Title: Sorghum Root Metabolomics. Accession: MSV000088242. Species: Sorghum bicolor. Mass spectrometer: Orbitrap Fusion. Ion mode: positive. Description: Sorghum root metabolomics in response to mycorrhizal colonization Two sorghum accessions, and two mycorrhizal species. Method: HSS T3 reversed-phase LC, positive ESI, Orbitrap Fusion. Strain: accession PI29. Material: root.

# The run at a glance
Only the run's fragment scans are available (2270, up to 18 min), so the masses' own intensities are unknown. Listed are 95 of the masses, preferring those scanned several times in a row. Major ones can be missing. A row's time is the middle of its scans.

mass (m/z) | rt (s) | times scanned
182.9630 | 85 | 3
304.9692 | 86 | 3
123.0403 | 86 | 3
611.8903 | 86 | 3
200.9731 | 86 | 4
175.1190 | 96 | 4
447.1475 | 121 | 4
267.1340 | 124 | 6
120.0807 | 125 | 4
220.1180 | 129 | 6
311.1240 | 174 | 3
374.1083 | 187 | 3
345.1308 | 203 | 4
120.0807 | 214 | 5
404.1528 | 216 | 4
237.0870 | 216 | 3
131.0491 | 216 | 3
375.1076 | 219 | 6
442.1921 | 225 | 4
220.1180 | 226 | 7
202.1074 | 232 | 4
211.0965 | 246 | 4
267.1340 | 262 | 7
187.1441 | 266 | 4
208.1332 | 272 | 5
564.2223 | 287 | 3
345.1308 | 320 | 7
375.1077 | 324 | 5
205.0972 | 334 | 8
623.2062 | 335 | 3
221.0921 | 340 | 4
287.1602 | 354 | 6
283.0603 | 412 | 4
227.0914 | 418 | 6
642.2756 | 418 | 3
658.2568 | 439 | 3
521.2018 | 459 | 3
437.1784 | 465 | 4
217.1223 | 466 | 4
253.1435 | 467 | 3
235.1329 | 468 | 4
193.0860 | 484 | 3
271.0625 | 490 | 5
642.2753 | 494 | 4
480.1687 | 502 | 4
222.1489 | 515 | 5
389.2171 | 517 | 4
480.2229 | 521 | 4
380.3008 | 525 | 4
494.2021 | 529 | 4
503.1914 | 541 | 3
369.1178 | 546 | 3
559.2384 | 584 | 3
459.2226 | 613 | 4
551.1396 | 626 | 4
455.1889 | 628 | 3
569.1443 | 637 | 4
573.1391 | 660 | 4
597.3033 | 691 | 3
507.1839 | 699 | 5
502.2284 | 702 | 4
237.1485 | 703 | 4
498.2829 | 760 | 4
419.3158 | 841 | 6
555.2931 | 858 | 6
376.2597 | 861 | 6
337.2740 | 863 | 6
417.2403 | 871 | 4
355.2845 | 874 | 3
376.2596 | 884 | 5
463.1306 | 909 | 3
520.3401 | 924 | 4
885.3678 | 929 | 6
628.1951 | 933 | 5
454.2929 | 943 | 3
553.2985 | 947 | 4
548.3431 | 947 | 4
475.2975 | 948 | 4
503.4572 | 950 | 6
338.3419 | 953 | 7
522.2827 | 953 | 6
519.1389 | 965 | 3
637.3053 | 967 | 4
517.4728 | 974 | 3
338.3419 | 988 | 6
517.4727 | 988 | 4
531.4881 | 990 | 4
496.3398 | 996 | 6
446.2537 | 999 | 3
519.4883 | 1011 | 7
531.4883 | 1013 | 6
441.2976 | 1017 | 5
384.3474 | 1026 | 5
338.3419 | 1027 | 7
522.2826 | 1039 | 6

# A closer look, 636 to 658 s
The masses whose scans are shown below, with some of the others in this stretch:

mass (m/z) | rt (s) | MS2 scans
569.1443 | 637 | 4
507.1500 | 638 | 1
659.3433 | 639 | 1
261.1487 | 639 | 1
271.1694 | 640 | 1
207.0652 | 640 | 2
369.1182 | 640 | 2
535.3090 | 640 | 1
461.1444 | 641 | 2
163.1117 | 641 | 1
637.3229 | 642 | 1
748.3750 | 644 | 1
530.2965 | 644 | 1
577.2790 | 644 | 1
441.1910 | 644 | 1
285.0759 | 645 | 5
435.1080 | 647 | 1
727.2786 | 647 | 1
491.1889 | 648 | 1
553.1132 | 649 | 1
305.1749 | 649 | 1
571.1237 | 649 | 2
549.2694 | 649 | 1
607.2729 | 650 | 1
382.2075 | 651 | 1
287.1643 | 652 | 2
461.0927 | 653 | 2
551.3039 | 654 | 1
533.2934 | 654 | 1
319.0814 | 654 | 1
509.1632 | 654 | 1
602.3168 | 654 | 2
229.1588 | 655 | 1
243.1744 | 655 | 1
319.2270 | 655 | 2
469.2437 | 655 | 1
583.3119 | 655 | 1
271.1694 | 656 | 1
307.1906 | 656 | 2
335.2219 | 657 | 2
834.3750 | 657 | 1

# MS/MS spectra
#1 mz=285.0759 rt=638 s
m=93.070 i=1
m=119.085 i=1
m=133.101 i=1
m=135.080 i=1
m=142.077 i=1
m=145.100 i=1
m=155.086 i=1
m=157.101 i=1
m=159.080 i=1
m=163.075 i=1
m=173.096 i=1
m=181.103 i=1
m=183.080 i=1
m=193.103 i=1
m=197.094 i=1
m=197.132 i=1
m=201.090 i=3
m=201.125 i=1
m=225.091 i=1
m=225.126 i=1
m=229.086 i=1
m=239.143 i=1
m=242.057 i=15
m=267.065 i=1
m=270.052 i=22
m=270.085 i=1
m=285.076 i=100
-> Ion formula C16H13O5+; adduct and structure open. Estimated probability 1.00.
Peaks:
  285.076 = C16H13O5+ precursor
  270.052 = C15H10O5+•
  242.057 = C14H10O4+•
  201.090 = C13H13O2+ (loss of C3O3)
  155.086 = C12H11+ (loss of C4H2O5)

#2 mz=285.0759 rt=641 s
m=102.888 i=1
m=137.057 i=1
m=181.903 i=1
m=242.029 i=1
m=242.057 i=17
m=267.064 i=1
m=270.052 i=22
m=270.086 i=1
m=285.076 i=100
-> Ion formula C16H13O5+; adduct and structure open. Estimated probability 1.00.
Peaks:
  285.076 = C16H13O5+ precursor
  270.052 = C15H10O5+•
  242.057 = C14H10O4+•

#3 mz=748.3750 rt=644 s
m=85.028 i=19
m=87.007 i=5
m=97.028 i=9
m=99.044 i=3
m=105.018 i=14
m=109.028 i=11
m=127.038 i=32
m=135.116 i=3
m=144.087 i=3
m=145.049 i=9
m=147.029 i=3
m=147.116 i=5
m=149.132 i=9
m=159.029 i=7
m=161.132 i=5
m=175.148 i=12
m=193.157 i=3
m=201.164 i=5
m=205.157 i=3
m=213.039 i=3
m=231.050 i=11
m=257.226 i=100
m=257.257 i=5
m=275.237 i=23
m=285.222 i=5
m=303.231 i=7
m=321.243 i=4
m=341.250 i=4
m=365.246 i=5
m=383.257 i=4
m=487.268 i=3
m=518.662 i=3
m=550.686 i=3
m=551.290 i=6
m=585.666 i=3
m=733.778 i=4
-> Ion C35H58NO16+, likely [M+NH4]+ of C35H54O16; structure open. Estimated probability 0.96.
Peaks:
  551.290 = C22H47O15+ (loss of C13H11NO)
  365.246 = C25H33O2+
  303.231 = C20H31O2+
  275.237 = C19H31O+
  257.226 = C19H29+
  231.050 = C9H11O7+
  201.164 = C15H21+
  175.148 = C13H19+
  161.132 = C12H17+
  159.029 = C6H7O5+
  149.132 = C11H17+
  147.116 = C11H15+
  145.049 = C6H9O4+
  127.038 = C6H7O3+
  109.028 = C6H5O2+
  105.018 = C3H5O4+
  97.028 = C5H5O2+
  87.007 = C3H3O3+
  85.028 = C4H5O2+

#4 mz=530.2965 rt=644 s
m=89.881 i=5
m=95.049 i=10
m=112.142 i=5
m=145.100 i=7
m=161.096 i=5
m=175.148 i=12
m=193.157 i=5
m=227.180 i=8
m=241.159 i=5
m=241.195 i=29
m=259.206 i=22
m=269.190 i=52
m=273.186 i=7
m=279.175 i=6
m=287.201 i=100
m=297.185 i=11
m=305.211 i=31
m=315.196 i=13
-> Ion C26H44NO10+, likely [M+NH4]+ of C26H40O10; structure open. Estimated probability 0.95.
Peaks:
  305.211 = C19H29O3+
  287.201 = C19H27O2+
  269.190 = C19H25O+
  259.206 = C18H27O+
  241.195 = C18H25+
  241.159 = C17H21O+
  193.157 = C13H21O+
  175.148 = C13H19+
  161.096 = C11H13O+
  145.100 = C11H13+
  95.049 = C6H7O+

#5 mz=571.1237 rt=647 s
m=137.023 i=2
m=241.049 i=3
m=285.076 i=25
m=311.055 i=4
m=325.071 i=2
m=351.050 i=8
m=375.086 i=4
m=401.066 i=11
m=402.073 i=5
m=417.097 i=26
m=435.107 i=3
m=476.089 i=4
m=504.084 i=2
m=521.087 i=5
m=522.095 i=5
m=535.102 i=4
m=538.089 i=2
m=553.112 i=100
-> Ion C31H23O11+, likely [M+H]+ of C31H22O11; structure open. Estimated probability 0.87.
Peaks:
  553.112 = C31H21O10+ (loss of H2O)
  521.087 = C30H17O9+
  417.097 = C24H17O7+ (loss of C7H6O4)
  401.066 = C23H13O7+ (loss of C8H10O4)
  351.050 = C19H11O7+
  285.076 = C16H13O5+

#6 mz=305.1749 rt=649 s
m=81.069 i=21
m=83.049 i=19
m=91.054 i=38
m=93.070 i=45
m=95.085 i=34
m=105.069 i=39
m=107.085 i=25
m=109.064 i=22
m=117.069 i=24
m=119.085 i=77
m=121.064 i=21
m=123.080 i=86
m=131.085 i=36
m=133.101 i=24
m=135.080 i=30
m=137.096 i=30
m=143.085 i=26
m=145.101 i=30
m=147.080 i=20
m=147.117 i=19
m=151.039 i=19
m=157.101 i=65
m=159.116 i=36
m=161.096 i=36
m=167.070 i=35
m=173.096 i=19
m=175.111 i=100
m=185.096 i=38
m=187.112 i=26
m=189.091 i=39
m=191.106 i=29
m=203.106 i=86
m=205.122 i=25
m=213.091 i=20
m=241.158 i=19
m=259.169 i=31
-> Ion formula C18H25O4+; adduct and structure open. Estimated probability 1.00.
Peaks:
  259.169 = C17H23O2+ (loss of CH2O2)
  241.158 = C17H21O+ (loss of CH2O2 + H2O)
  205.122 = C13H17O2+ (loss of C5H8O2)
  203.106 = C13H15O2+ (loss of C5H10O2)
  191.106 = C12H15O2+ (loss of C6H10O2)
  189.091 = C12H13O2+ (loss of C6H12O2)
  187.112 = C13H15O+ (loss of C5H10O3)
  185.096 = C13H13O+ (loss of C5H12O3)
  175.111 = C12H15O+ (loss of C6H10O3)
  173.096 = C12H13O+ (loss of C6H12O3)
  167.070 = C9H11O3+ (loss of C9H14O)
  161.096 = C11H13O+ (loss of C7H12O3)
  159.116 = C12H15+ (loss of C6H10O4)
  157.101 = C12H13+ (loss of C6H12O4)
  151.039 = C8H7O3+ (loss of C10H18O)
  147.117 = C11H15+ (loss of C7H10O4)
  147.080 = C10H11O+ (loss of C8H14O3)
  145.101 = C11H13+ (loss of C7H12O4)
  143.085 = C11H11+ (loss of C7H14O4)
  137.096 = C9H13O+ (loss of C9H12O3)
  135.080 = C9H11O+ (loss of C9H14O3)
  133.101 = C10H13+ (loss of C8H12O4)
  131.085 = C10H11+ (loss of C8H14O4)
  123.080 = C8H11O+ (loss of C10H14O3)
  121.064 = C8H9O+ (loss of C10H16O3)
  119.085 = C9H11+ (loss of C9H14O4)
  117.069 = C9H9+ (loss of C9H16O4)
  109.064 = C7H9O+ (loss of C11H16O3)
  107.085 = C8H11+ (loss of C10H14O4)
  105.069 = C8H9+
  95.085 = C7H11+
  93.070 = C7H9+
  91.054 = C7H7+
  83.049 = C5H7O+
  81.069 = C6H9+

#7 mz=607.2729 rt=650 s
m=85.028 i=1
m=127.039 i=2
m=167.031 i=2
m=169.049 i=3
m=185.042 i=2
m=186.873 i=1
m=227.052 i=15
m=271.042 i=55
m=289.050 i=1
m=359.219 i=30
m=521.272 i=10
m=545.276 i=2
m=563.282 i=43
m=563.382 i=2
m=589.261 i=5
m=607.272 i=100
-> Ion C29H44NaO12+, likely [M+Na]+ of C29H44O12; structure open. Estimated probability 0.99.
Peaks:
  607.272 = C29H44NaO12+ precursor
  589.261 = C29H42NaO11+ (loss of H2O)
  563.282 = C28H44NaO10+ (loss of CO2)
  359.219 = C20H32NaO4+
  271.042 = C9H12NaO8+
  227.052 = C8H12NaO6+
  169.049 = C8H9O4+
  167.031 = C6H8NaO4+

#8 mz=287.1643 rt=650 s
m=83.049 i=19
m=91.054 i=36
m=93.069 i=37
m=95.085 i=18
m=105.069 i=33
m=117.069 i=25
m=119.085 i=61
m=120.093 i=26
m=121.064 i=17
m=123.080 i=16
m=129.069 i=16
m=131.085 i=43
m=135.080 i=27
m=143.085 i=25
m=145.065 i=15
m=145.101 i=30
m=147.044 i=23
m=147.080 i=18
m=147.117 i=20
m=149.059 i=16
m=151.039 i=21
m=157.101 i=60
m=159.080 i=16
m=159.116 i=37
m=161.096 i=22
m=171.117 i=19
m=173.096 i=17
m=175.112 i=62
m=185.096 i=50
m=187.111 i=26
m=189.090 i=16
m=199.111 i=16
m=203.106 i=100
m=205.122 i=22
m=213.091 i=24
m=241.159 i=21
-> Ion formula C18H23O3+; adduct and structure open. Estimated probability 0.99.
Peaks:
  213.091 = C14H13O2+ (loss of C4H10O)
  205.122 = C13H17O2+ (loss of C5H6O)
  203.106 = C13H15O2+ (loss of C5H8O)
  199.111 = C14H15O+ (loss of C4H8O2)
  189.090 = C12H13O2+ (loss of C6H10O)
  187.111 = C13H15O+ (loss of C5H8O2)
  185.096 = C13H13O+ (loss of C5H10O2)
  175.112 = C12H15O+ (loss of C6H8O2)
  173.096 = C12H13O+ (loss of C6H10O2)
  171.117 = C13H15+ (loss of C5H8O3)
  161.096 = C11H13O+ (loss of C7H10O2)
  159.116 = C12H15+ (loss of C6H8O3)
  159.080 = C11H11O+ (loss of C7H12O2)
  157.101 = C12H13+ (loss of C6H10O3)
  151.039 = C8H7O3+ (loss of C10H16)
  149.059 = C9H9O2+ (loss of C9H14O)
  147.117 = C11H15+ (loss of C7H8O3)
  147.080 = C10H11O+ (loss of C8H12O2)
  147.044 = C9H7O2+ (loss of C9H16O)
  145.101 = C11H13+ (loss of C7H10O3)
  145.065 = C10H9O+ (loss of C8H14O2)
  143.085 = C11H11+ (loss of C7H12O3)
  135.080 = C9H11O+ (loss of C9H12O2)
  131.085 = C10H11+ (loss of C8H12O3)
  129.069 = C10H9+ (loss of C8H14O3)
  123.080 = C8H11O+ (loss of C10H12O2)
  121.064 = C8H9O+ (loss of C10H14O2)
  120.093 = C9H12+•
  119.085 = C9H11+ (loss of C9H12O3)
  117.069 = C9H9+ (loss of C9H14O3)
  105.069 = C8H9+ (loss of C10H14O3)
  95.085 = C7H11+ (loss of C11H12O3)
  93.069 = C7H9+ (loss of C11H14O3)
  91.054 = C7H7+ (loss of C11H16O3)
  83.049 = C5H7O+

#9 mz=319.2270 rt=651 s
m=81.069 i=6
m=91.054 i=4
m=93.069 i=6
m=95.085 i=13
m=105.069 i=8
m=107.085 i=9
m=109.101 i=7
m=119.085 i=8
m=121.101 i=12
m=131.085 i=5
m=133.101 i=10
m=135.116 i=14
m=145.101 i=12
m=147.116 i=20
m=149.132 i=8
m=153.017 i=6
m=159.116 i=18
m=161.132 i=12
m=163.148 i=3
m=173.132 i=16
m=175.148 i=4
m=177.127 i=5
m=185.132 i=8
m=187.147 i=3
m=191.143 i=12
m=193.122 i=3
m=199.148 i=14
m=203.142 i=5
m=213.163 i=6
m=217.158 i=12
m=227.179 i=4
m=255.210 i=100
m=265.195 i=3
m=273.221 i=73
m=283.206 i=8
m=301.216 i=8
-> Ion formula C20H31O3+; adduct and structure open. Estimated probability 1.00.
Peaks:
  301.216 = C20H29O2+ (loss of H2O)
  283.206 = C20H27O+ (loss of 2 H2O)
  273.221 = C19H29O+ (loss of CH2O2)
  255.210 = C19H27+ (loss of CH2O2 + H2O)
  227.179 = C17H23+ (loss of C3H8O3)
  217.158 = C15H21O+ (loss of C5H10O2)
  213.163 = C16H21+ (loss of C4H10O3)
  203.142 = C14H19O+ (loss of C6H12O2)
  199.148 = C15H19+ (loss of C5H12O3)
  191.143 = C13H19O+ (loss of C7H12O2)
  185.132 = C14H17+ (loss of C6H14O3)
  177.127 = C12H17O+ (loss of C8H14O2)
  173.132 = C13H17+ (loss of C7H14O3)
  161.132 = C12H17+ (loss of C8H14O3)
  159.116 = C12H15+ (loss of C8H16O3)
  149.132 = C11H17+ (loss of C9H14O3)
  147.116 = C11H15+ (loss of C9H16O3)
  145.101 = C11H13+ (loss of C9H18O3)
  135.116 = C10H15+ (loss of C10H16O3)
  133.101 = C10H13+ (loss of C10H18O3)
  131.085 = C10H11+ (loss of C10H20O3)
  121.101 = C9H13+ (loss of C11H18O3)
  119.085 = C9H11+
  109.101 = C8H13+
  107.085 = C8H11+
  105.069 = C8H9+
  95.085 = C7H11+
  93.069 = C7H9+
  81.069 = C6H9+

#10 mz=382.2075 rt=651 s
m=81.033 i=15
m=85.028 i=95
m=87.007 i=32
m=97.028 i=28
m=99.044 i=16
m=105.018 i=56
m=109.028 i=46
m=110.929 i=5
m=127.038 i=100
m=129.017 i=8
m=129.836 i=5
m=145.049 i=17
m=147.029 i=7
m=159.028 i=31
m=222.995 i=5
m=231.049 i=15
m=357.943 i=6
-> Ion C16H32NO9+, likely [M+NH4]+ of C16H28O9; structure open. Estimated probability 1.00. Class: Fatty Acyls.
Peaks:
  159.028 = C6H7O5+
  147.029 = C5H7O5+
  145.049 = C6H9O4+
  129.017 = C5H5O4+
  127.038 = C6H7O3+
  109.028 = C6H5O2+
  105.018 = C3H5O4+
  99.044 = C5H7O2+
  97.028 = C5H5O2+
  87.007 = C3H3O3+
  85.028 = C4H5O2+
  81.033 = C5H5O+

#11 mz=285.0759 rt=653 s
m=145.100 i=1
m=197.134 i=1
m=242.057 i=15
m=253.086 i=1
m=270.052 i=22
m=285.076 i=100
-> Ion formula C16H13O5+; adduct and structure open. Estimated probability 1.00.
Peaks:
  285.076 = C16H13O5+ precursor
  270.052 = C15H10O5+•
  242.057 = C14H10O4+•

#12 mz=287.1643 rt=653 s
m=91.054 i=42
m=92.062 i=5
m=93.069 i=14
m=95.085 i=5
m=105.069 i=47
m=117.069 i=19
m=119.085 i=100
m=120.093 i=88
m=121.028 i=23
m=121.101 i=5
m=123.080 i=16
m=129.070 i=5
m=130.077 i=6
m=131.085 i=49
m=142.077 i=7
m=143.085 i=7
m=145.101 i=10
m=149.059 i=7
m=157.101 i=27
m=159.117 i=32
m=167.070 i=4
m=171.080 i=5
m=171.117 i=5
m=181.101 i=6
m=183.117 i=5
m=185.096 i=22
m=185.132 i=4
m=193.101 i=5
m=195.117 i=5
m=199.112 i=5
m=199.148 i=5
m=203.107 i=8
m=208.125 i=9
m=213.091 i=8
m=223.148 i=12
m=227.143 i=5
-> Ion formula C18H23O3+; adduct and structure open. Estimated probability 0.98.
Peaks:
  227.143 = C16H19O+ (loss of C2H4O2)
  223.148 = C17H19+ (loss of CH2O2 + H2O)
  213.091 = C14H13O2+ (loss of C4H10O)
  203.107 = C13H15O2+ (loss of C5H8O)
  199.148 = C15H19+ (loss of C3H4O3)
  199.112 = C14H15O+ (loss of C4H8O2)
  195.117 = C15H15+ (loss of C3H8O3)
  193.101 = C15H13+
  185.132 = C14H17+ (loss of C4H6O3)
  185.096 = C13H13O+ (loss of C5H10O2)
  183.117 = C14H15+ (loss of C4H8O3)
  181.101 = C14H13+ (loss of C4H10O3)
  171.117 = C13H15+ (loss of C5H8O3)
  171.080 = C12H11O+ (loss of C6H12O2)
  167.070 = C9H11O3+ (loss of C9H12)
  159.117 = C12H15+ (loss of C6H8O3)
  157.101 = C12H13+ (loss of C6H10O3)
  149.059 = C9H9O2+ (loss of C9H14O)
  145.101 = C11H13+ (loss of C7H10O3)
  143.085 = C11H11+ (loss of C7H12O3)
  131.085 = C10H11+ (loss of C8H12O3)
  129.070 = C10H9+ (loss of C8H14O3)
  123.080 = C8H11O+ (loss of C10H12O2)
  121.101 = C9H13+ (loss of C9H10O3)
  121.028 = C7H5O2+ (loss of C11H18O)
  120.093 = C9H12+•
  119.085 = C9H11+ (loss of C9H12O3)
  117.069 = C9H9+ (loss of C9H14O3)
  105.069 = C8H9+ (loss of C10H14O3)
  95.085 = C7H11+ (loss of C11H12O3)
  93.069 = C7H9+ (loss of C11H14O3)
  91.054 = C7H7+ (loss of C11H16O3)

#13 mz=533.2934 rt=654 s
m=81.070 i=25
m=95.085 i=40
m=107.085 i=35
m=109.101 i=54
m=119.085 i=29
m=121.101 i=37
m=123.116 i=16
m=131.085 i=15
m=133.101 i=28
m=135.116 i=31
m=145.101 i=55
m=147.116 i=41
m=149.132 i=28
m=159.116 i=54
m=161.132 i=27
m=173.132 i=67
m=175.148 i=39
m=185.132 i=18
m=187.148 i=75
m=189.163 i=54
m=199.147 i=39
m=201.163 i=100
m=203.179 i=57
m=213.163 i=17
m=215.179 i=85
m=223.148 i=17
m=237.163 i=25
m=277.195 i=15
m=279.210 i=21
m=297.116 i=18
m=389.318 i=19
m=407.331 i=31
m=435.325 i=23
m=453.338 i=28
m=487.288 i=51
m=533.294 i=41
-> Precursor ion composition C30H45O6S+; no structure assigned.
Peaks:
  533.294 = C30H45O6S+ precursor
  487.288 = C29H43O4S+ (loss of CH2O2)
  435.325 = C30H43O2+ (loss of H2O4S)
  407.331 = C29H43O+ (loss of CH2O5S)
  279.210 = C21H27+
  277.195 = C21H25+
  237.163 = C18H21+
  223.148 = C17H19+
  215.179 = C16H23+
  213.163 = C16H21+
  203.179 = C15H23+
  201.163 = C15H21+
  199.147 = C15H19+
  189.163 = C14H21+
  187.148 = C14H19+
  185.132 = C14H17+
  175.148 = C13H19+
  173.132 = C13H17+
  161.132 = C12H17+
  159.116 = C12H15+
  149.132 = C11H17+
  147.116 = C11H15+
  145.101 = C11H13+
  135.116 = C10H15+
  133.101 = C10H13+
  131.085 = C10H11+
  123.116 = C9H15+
  121.101 = C9H13+
  119.085 = C9H11+
  109.101 = C8H13+
  107.085 = C8H11+
  95.085 = C7H11+
  81.070 = C6H9+

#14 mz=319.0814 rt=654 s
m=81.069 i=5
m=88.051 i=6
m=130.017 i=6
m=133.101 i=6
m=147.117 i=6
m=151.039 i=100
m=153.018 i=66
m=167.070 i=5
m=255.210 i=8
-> Ion C16H15O7+, likely [M+H]+ of C16H14O7; structure open. Estimated probability 0.98.
Peaks:
  167.070 = C9H11O3+ (loss of C7H4O4)
  153.018 = C7H5O4+ (loss of C9H10O3)
  151.039 = C8H7O3+ (loss of C8H8O4)
  81.069 = C6H9+

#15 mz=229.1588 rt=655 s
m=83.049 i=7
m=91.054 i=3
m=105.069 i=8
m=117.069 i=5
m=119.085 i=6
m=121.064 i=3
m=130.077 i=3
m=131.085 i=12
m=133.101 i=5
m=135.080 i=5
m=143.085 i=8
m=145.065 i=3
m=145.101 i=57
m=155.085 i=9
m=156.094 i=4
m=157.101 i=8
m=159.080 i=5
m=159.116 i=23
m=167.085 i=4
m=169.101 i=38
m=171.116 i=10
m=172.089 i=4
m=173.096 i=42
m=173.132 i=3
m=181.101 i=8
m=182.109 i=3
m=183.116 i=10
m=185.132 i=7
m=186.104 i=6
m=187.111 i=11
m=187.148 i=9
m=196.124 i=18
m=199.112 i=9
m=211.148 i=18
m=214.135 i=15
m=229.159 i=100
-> Ion formula C16H21O+; adduct and structure open. Estimated probability 1.00.
Peaks:
  229.159 = C16H21O+ precursor
  214.135 = C15H18O+•
  211.148 = C16H19+ (loss of H2O)
  199.112 = C14H15O+ (loss of C2H6)
  196.124 = C15H16+•
  187.148 = C14H19+ (loss of C2H2O)
  187.111 = C13H15O+ (loss of C3H6)
  186.104 = C13H14O+•
  185.132 = C14H17+ (loss of C2H4O)
  183.116 = C14H15+ (loss of C2H6O)
  181.101 = C14H13+
  173.132 = C13H17+ (loss of C3H4O)
  173.096 = C12H13O+ (loss of C4H8)
  171.116 = C13H15+ (loss of C3H6O)
  169.101 = C13H13+ (loss of C3H8O)
  167.085 = C13H11+
  159.116 = C12H15+ (loss of C4H6O)
  159.080 = C11H11O+ (loss of C5H10)
  157.101 = C12H13+ (loss of C4H8O)
  155.085 = C12H11+ (loss of C4H10O)
  145.101 = C11H13+ (loss of C5H8O)
  145.065 = C10H9O+ (loss of C6H12)
  143.085 = C11H11+ (loss of C5H10O)
  135.080 = C9H11O+ (loss of C7H10)
  133.101 = C10H13+ (loss of C6H8O)
  131.085 = C10H11+ (loss of C6H10O)
  121.064 = C8H9O+ (loss of C8H12)
  119.085 = C9H11+ (loss of C7H10O)
  117.069 = C9H9+ (loss of C7H12O)
  105.069 = C8H9+ (loss of C8H12O)
  91.054 = C7H7+ (loss of C9H14O)
  83.049 = C5H7O+ (loss of C11H14)

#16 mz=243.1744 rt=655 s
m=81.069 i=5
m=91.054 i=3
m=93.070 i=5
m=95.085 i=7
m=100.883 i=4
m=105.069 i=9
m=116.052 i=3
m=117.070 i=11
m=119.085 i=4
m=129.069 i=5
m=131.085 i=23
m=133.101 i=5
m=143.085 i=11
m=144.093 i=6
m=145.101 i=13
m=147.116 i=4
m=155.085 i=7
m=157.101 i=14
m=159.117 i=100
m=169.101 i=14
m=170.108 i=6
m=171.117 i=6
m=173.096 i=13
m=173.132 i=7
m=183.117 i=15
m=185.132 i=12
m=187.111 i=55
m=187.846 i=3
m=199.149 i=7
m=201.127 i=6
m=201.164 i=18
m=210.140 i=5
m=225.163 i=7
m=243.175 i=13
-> Ion formula C17H23O+; adduct and structure open. Estimated probability 1.00.
Peaks:
  243.175 = C17H23O+ precursor
  225.163 = C17H21+ (loss of H2O)
  201.164 = C15H21+ (loss of C2H2O)
  201.127 = C14H17O+ (loss of C3H6)
  199.149 = C15H19+ (loss of C2H4O)
  187.111 = C13H15O+ (loss of C4H8)
  185.132 = C14H17+ (loss of C3H6O)
  183.117 = C14H15+ (loss of C3H8O)
  173.132 = C13H17+ (loss of C4H6O)
  173.096 = C12H13O+ (loss of C5H10)
  171.117 = C13H15+ (loss of C4H8O)
  169.101 = C13H13+ (loss of C4H10O)
  159.117 = C12H15+ (loss of C5H8O)
  157.101 = C12H13+ (loss of C5H10O)
  155.085 = C12H11+ (loss of C5H12O)
  145.101 = C11H13+ (loss of C6H10O)
  143.085 = C11H11+ (loss of C6H12O)
  133.101 = C10H13+ (loss of C7H10O)
  131.085 = C10H11+ (loss of C7H12O)
  129.069 = C10H9+ (loss of C7H14O)
  119.085 = C9H11+ (loss of C8H12O)
  117.070 = C9H9+ (loss of C8H14O)
  105.069 = C8H9+ (loss of C9H14O)
  95.085 = C7H11+ (loss of C10H12O)
  93.070 = C7H9+ (loss of C10H14O)
  81.069 = C6H9+ (loss of C11H14O)

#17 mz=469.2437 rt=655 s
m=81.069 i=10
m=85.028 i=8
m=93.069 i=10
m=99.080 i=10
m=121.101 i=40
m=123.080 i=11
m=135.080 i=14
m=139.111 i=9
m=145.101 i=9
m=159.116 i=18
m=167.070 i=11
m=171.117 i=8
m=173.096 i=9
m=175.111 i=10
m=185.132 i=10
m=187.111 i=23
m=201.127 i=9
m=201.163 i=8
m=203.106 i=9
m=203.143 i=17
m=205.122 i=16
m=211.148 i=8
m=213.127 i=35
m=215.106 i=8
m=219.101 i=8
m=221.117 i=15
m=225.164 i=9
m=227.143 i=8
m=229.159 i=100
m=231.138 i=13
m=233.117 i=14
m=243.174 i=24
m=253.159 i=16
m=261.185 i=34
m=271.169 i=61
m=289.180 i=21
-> Ion formula C24H37O9+; adduct and structure open. Estimated probability 0.98.
Peaks:
  289.180 = C18H25O3+ (loss of C6H12O6)
  271.169 = C18H23O2+ (loss of C6H14O7)
  261.185 = C17H25O2+
  253.159 = C18H21O+
  243.174 = C17H23O+
  233.117 = C14H17O3+
  231.138 = C15H19O2+
  229.159 = C16H21O+
  227.143 = C16H19O+
  225.164 = C17H21+
  221.117 = C13H17O3+
  219.101 = C13H15O3+
  215.106 = C14H15O2+
  213.127 = C15H17O+
  211.148 = C16H19+
  205.122 = C13H17O2+
  203.143 = C14H19O+
  203.106 = C13H15O2+
  201.163 = C15H21+
  201.127 = C14H17O+
  187.111 = C13H15O+
  185.132 = C14H17+
  175.111 = C12H15O+
  173.096 = C12H13O+
  171.117 = C13H15+
  167.070 = C9H11O3+
  159.116 = C12H15+
  145.101 = C11H13+
  139.111 = C9H15O+
  135.080 = C9H11O+
  123.080 = C8H11O+
  121.101 = C9H13+
  99.080 = C6H11O+
  93.069 = C7H9+
  85.028 = C4H5O2+
  81.069 = C6H9+

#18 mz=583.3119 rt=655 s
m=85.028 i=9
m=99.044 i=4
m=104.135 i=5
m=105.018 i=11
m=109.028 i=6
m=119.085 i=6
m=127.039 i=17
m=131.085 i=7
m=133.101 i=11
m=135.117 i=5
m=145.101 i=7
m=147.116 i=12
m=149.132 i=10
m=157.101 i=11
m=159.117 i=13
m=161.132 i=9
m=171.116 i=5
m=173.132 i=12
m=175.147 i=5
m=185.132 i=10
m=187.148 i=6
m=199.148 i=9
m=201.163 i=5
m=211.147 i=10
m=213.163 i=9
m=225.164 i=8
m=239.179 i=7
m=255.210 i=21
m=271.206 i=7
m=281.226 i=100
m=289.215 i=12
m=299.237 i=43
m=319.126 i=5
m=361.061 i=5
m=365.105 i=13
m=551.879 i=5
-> Ion C30H47O11+, likely [M+H]+ of C30H46O11; structure open. Estimated probability 0.79. Class: Steroids and steroid derivatives.
Peaks:
  299.237 = C21H31O+
  289.215 = C19H29O2+
  281.226 = C21H29+
  255.210 = C19H27+
  239.179 = C18H23+
  213.163 = C16H21+
  211.147 = C16H19+
  201.163 = C15H21+
  199.148 = C15H19+
  187.148 = C14H19+
  185.132 = C14H17+
  175.147 = C13H19+
  173.132 = C13H17+
  171.116 = C13H15+
  161.132 = C12H17+
  159.117 = C12H15+
  157.101 = C12H13+
  149.132 = C11H17+
  147.116 = C11H15+
  145.101 = C11H13+
  135.117 = C10H15+
  133.101 = C10H13+
  131.085 = C10H11+
  127.039 = C6H7O3+
  119.085 = C9H11+
  109.028 = C6H5O2+
  105.018 = C3H5O4+
  99.044 = C5H7O2+
  85.028 = C4H5O2+

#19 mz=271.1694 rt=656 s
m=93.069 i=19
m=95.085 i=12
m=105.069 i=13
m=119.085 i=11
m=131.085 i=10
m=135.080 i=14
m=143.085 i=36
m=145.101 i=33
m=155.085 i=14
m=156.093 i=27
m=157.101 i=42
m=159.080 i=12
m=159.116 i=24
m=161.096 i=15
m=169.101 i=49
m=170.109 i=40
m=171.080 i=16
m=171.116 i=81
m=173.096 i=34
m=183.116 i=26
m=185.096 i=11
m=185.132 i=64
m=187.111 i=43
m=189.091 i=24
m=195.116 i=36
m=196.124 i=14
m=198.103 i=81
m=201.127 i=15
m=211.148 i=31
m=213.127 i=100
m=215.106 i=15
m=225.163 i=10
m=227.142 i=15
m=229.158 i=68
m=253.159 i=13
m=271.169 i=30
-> Ion formula C18H23O2+; adduct and structure open. Estimated probability 0.99.
Peaks:
  271.169 = C18H23O2+ precursor
  253.159 = C18H21O+ (loss of H2O)
  229.158 = C16H21O+ (loss of C2H2O)
  227.142 = C16H19O+ (loss of C2H4O)
  225.163 = C17H21+ (loss of CH2O2)
  215.106 = C14H15O2+ (loss of C4H8)
  213.127 = C15H17O+ (loss of C3H6O)
  211.148 = C16H19+ (loss of C2H4O2)
  201.127 = C14H17O+ (loss of C4H6O)
  198.103 = C14H14O+•
  196.124 = C15H16+•
  195.116 = C15H15+ (loss of C3H8O2)
  189.091 = C12H13O2+ (loss of C6H10)
  187.111 = C13H15O+ (loss of C5H8O)
  185.132 = C14H17+ (loss of C4H6O2)
  185.096 = C13H13O+ (loss of C5H10O)
  183.116 = C14H15+ (loss of C4H8O2)
  173.096 = C12H13O+ (loss of C6H10O)
  171.116 = C13H15+ (loss of C5H8O2)
  171.080 = C12H11O+ (loss of C6H12O)
  170.109 = C13H14+•
  169.101 = C13H13+ (loss of C5H10O2)
  161.096 = C11H13O+ (loss of C7H10O)
  159.116 = C12H15+ (loss of C6H8O2)
  159.080 = C11H11O+ (loss of C7H12O)
  157.101 = C12H13+ (loss of C6H10O2)
  156.093 = C12H12+•
  155.085 = C12H11+ (loss of C6H12O2)
  145.101 = C11H13+ (loss of C7H10O2)
  143.085 = C11H11+ (loss of C7H12O2)
  135.080 = C9H11O+ (loss of C9H12O)
  131.085 = C10H11+ (loss of C8H12O2)
  119.085 = C9H11+ (loss of C9H12O2)
  105.069 = C8H9+ (loss of C10H14O2)
  95.085 = C7H11+ (loss of C11H12O2)
  93.069 = C7H9+ (loss of C11H14O2)

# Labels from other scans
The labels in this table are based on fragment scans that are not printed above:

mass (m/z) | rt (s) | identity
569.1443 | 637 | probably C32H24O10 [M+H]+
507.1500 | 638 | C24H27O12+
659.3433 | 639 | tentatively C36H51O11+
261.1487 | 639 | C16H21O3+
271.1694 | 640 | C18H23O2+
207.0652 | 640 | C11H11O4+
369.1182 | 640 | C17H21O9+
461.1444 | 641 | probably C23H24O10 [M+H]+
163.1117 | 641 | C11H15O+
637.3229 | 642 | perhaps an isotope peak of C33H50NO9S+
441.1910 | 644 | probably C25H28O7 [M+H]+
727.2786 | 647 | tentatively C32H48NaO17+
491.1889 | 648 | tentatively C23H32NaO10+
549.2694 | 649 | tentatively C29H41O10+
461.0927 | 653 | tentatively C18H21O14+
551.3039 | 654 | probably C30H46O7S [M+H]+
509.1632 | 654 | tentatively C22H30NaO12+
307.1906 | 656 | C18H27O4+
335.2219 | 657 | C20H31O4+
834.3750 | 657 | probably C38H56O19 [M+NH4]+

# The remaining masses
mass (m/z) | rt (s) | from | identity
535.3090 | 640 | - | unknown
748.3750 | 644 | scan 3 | probably C35H54O16 [M+NH4]+
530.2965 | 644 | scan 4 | probably C26H40O10 [M+NH4]+
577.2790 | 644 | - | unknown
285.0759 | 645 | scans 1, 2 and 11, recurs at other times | C16H13O5+ (perhaps background, or a peak's tail)
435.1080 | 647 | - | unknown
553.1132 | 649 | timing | probably [M+H-H2O]+ of the molecule that gives 571.1237 (C31H22O11)
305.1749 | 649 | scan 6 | C18H25O4+
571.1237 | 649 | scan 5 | probably C31H22O11 [M+H]+
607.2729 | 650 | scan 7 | probably C29H44O12 [M+Na]+
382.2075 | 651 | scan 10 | probably C16H28O9 [M+NH4]+
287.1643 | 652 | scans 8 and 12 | C18H23O3+
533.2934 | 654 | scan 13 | C30H45O6S+
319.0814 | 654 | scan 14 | probably C16H14O7 [M+H]+
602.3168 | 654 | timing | probably [M+NH4]+ of the molecule that gives 607.2729 (C29H44O12)
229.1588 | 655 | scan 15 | C16H21O+
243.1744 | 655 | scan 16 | C17H23O+
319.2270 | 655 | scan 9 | C20H31O3+
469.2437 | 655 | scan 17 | C24H37O9+
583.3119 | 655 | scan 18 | probably C30H46O11 [M+H]+
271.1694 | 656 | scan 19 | C18H23O2+

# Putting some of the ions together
- At 649 s, 2 masses probably come from one molecule, C31H22O11: 571.1237 [M+H]+ and 553.1132 [M+H-H2O]+.
- At 650 s, 2 masses probably come from one molecule, C29H44O12: 607.2729 [M+Na]+ and 602.3168 [M+NH4]+.